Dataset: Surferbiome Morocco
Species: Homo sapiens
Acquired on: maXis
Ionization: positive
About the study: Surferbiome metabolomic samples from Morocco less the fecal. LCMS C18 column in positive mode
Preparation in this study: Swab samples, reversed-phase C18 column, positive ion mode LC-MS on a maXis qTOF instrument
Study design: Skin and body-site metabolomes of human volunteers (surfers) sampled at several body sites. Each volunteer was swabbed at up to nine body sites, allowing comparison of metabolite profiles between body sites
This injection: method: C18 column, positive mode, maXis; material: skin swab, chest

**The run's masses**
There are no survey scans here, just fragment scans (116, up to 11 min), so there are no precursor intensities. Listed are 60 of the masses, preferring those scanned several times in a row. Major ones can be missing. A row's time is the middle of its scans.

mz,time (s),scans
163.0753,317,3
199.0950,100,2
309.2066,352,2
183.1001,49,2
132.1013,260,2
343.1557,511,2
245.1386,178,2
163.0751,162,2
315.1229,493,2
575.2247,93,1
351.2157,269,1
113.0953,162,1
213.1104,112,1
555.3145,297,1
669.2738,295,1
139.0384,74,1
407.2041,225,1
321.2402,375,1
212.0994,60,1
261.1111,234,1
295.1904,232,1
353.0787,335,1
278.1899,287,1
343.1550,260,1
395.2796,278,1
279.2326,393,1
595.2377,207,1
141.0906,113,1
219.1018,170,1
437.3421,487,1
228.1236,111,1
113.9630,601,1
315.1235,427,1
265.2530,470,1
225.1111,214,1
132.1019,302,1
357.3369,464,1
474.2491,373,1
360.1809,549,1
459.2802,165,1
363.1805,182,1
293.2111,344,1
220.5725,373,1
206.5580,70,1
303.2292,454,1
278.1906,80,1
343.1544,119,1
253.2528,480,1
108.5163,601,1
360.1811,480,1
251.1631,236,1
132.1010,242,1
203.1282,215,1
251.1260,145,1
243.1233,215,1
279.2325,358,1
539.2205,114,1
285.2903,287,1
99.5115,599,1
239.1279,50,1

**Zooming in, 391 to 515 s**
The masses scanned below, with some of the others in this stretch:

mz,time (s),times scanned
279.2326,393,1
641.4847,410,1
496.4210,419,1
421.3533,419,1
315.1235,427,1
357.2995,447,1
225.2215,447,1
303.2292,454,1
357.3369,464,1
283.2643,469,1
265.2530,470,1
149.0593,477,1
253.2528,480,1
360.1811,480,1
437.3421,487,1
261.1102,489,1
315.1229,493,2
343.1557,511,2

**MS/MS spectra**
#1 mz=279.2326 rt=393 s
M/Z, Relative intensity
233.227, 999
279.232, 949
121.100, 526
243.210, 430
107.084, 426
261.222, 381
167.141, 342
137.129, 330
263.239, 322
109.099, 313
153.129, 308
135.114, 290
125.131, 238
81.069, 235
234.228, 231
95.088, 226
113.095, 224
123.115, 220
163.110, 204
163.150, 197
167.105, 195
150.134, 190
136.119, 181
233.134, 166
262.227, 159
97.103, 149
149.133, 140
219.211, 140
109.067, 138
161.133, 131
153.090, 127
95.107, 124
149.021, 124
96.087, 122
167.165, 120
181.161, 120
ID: The ion is C18H31O2+.

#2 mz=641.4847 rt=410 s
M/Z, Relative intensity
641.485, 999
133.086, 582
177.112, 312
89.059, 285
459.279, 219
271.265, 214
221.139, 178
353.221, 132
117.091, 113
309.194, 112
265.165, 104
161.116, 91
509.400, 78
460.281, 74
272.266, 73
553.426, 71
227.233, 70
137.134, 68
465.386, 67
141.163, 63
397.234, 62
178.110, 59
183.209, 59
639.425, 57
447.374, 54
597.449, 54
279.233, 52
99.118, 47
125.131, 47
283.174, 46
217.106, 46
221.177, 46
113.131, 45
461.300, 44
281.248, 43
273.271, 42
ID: Ion formula probably C33H69O11+.
Peak formulas, by exact mass: 89.059: C4H9O2+; 99.118: C7H15+; 117.091: C6H13O2+; 133.086: C6H13O3+; 137.134: C10H17+; 177.112: C8H17O4+; 221.139: C10H21O5+; 221.177: C11H25O4+; 265.165: C12H25O6+; 271.265: C17H35O2+; 279.233: C18H31O2+; 281.248: C18H33O2+; 283.174: C19H23O2+; 309.194: C14H29O7+; 353.221: C16H33O8+; 447.374: C25H51O6+ loss of C8H18O5; 459.279: C20H43O11+ loss of C13H26; 465.386: C25H53O7+ loss of C8H16O4; 641.485: C33H69O11+ (precursor)
Candidates for C33H68O11 [M+H]+, with the chance of each: C13-Alcohol-10-ethoxylate, CCCCCCCCCCCCCOCCOCCOCCOCCOCCOCCOCCOCCOCCOCCO (0.21); none of these (0.79)

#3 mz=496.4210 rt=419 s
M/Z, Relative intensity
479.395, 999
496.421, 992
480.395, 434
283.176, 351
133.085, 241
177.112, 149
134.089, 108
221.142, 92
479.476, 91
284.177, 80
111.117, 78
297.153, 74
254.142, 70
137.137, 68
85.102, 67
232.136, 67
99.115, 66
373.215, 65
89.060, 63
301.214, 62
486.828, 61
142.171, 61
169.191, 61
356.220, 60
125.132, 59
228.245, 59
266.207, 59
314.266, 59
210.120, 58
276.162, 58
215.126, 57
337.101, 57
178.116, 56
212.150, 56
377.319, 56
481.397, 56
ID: The ion is C26H58NO7+. A better scan would help confirm this.
Peak formulas, by exact mass: 85.102: C6H13+; 111.117: C8H15+; 125.132: C9H17+; 221.142: C10H21O5+; 283.176: C12H27O7+; 479.395: C26H55O7+ loss of NH3; 480.395: C25H54NO7+ loss of CH4; 496.421: C26H58NO7+ (precursor)

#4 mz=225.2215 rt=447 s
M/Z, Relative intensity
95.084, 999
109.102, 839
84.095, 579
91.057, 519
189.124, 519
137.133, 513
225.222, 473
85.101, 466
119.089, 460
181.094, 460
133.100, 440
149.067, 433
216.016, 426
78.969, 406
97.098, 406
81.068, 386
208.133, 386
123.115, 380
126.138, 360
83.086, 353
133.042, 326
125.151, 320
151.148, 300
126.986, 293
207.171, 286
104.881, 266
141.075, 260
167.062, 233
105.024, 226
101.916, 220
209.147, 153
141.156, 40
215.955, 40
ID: The ion is C15H29O+. A better scan would help confirm this. Some main peaks are unassigned, so the spectrum may be mixed.

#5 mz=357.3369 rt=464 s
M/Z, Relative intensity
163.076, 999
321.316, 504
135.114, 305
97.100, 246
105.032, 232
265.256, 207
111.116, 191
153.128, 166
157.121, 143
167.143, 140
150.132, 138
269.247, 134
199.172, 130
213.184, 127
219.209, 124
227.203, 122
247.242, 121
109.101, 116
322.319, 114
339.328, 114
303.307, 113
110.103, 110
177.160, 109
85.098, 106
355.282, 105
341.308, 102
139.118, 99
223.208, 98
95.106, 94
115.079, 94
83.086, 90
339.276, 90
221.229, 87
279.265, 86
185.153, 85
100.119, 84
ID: Ion formula probably C22H45O3+. A better scan would help confirm this.

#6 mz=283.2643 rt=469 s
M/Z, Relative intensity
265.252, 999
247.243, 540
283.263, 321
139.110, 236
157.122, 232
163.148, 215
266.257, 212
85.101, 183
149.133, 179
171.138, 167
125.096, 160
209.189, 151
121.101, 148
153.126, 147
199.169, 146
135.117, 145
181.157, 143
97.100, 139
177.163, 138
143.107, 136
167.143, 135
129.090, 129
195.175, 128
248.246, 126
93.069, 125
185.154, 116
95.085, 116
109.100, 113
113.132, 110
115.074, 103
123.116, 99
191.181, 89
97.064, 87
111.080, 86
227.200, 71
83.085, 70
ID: The ion is C18H35O2+.
Peak formulas, by exact mass: 83.085: C6H11+; 85.101: C6H13+ loss of C12H22O2; 95.085: C7H11+ loss of C11H24O2; 109.100: C8H13+ loss of C10H22O2; 111.080: C7H11O+ loss of C11H24O; 113.132: C8H17+ loss of C10H18O2; 121.101: C9H13+; 125.096: C8H13O+ loss of C10H22O; 135.117: C10H15+; 143.107: C8H15O2+ loss of C10H20; 149.133: C11H17+; 157.122: C9H17O2+ loss of C9H18; 171.138: C10H19O2+ loss of C8H16; 185.154: C11H21O2+ loss of C7H14; 195.175: C13H23O+ loss of C5H12O; 199.169: C12H23O2+ loss of C6H12; 227.200: C14H27O2+ loss of C4H8; 247.243: C18H31+ loss of 2 H2O; 265.252: C18H33O+ loss of H2O; 283.263: C18H35O2+ (precursor)

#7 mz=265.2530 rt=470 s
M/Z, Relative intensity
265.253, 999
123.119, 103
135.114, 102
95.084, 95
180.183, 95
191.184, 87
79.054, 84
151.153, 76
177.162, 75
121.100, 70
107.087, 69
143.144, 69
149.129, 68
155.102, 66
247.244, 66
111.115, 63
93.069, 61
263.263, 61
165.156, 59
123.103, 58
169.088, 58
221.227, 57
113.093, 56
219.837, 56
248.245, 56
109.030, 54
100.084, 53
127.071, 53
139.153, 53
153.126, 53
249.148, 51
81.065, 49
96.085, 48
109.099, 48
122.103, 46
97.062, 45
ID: Ion formula probably C18H33O+.

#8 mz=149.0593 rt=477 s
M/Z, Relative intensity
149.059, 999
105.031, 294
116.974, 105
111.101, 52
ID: Ion formula probably C7H10NaO2+.
Peak formulas, by exact mass: 105.031: C5H6NaO+ loss of C2H4O; 149.059: C7H10NaO2+ (precursor)

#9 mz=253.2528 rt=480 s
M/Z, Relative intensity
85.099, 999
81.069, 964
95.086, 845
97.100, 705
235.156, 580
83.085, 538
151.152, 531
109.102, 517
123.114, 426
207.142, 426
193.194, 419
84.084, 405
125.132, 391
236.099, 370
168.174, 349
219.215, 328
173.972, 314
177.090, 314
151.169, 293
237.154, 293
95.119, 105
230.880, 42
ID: Ion formula probably C17H33O+. A better scan would help confirm this. Some main peaks are unassigned, so the spectrum may be mixed.

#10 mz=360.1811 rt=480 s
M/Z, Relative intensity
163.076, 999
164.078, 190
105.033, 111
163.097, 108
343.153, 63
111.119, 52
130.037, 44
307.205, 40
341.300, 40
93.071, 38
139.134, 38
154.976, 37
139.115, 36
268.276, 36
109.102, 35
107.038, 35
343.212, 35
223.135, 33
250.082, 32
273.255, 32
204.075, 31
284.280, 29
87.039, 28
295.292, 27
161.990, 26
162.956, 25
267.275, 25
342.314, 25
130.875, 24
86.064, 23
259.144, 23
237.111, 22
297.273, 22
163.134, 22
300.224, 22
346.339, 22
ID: Ion formula probably C20H26NO5+.
Peak formulas, by exact mass: 105.033: C7H5O+; 111.119: C8H15+; 163.076: C10H11O2+ loss of C10H15NO3; 163.097: C7H15O4+ loss of C13H11NO

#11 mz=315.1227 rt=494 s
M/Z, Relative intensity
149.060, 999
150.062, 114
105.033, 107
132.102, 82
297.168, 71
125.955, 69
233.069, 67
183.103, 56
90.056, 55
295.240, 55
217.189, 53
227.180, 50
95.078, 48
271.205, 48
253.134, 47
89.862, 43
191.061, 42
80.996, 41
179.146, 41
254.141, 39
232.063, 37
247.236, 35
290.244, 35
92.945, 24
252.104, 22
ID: [M+H]+ of C18H18O5; best candidate, uncertain: Diethylene glycol dibenzoate, O=C(OCCOCCOC(=O)c1ccccc1)c1ccccc1. A better scan would help confirm this.
Peak formulas, by exact mass: 105.033: C7H5O+; 149.060: C9H9O2+ loss of C9H10O3; 183.103: C10H15O3+ loss of C8H4O2
Candidates for C18H18O5 [M+H]+, with the chance of each: Diethylene glycol dibenzoate, O=C(OCCOCCOC(=O)c1ccccc1)c1ccccc1 (0.50); none of these (0.50)

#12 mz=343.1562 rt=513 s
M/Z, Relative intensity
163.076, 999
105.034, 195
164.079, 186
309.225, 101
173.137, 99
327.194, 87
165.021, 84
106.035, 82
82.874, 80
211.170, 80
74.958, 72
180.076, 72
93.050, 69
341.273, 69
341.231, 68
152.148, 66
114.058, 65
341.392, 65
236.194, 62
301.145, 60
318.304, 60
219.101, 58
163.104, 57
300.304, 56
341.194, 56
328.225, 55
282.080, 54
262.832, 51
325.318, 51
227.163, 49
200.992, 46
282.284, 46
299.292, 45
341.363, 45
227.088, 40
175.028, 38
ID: [M+H]+ of C20H22O5; probably Di(propylene glycol) dibenzoate, CC(COCC(C)OC(=O)c1ccccc1)OC(=O)c1ccccc1 or a near isomer.
Peak formulas, by exact mass: 105.034: C7H5O+; 163.076: C10H11O2+ loss of C10H12O3; 165.021: C8H5O4+ loss of C12H18O; 227.088: C18H11+; 301.145: C18H21O4+ loss of C2H2O
Candidates for C20H22O5 [M+H]+, with the chance of each: Di(propylene glycol) dibenzoate, CC(COCC(C)OC(=O)c1ccccc1)OC(=O)c1ccccc1 (0.45); 2-(2-benzoyloxypropoxy)propyl benzoate, CC(COC(=O)c1ccccc1)OCC(C)OC(=O)c1ccccc1 (0.06); 3-(3-benzoyloxypropoxy)propyl benzoate, O=C(OCCCOCCCOC(=O)c1ccccc1)c1ccccc1 (0.05); none of these (0.44)

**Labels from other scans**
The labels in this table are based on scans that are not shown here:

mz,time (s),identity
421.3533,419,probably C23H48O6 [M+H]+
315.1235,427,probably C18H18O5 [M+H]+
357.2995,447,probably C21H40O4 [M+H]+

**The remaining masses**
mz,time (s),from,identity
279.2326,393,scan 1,probably C18H31O2+
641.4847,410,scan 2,tentatively C33H69O11+
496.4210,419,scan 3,probably C26H58NO7+
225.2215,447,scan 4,probably C15H29O+ (the spectrum may be mixed)
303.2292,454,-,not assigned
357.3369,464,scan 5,tentatively C22H45O3+
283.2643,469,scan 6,C18H35O2+
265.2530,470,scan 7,tentatively C18H33O+
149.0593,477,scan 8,tentatively C7H10NaO2+
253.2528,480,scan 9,tentatively C17H33O+ (the spectrum may be mixed)
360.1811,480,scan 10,tentatively C20H26NO5+
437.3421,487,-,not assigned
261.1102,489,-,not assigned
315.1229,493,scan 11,"tentatively Diethylene glycol dibenzoate, C18H18O5 [M+H]+, usually a lab contaminant"
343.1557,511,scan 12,"likely Di(propylene glycol) dibenzoate or an isomer, C20H22O5 [M+H]+, usually a lab contaminant"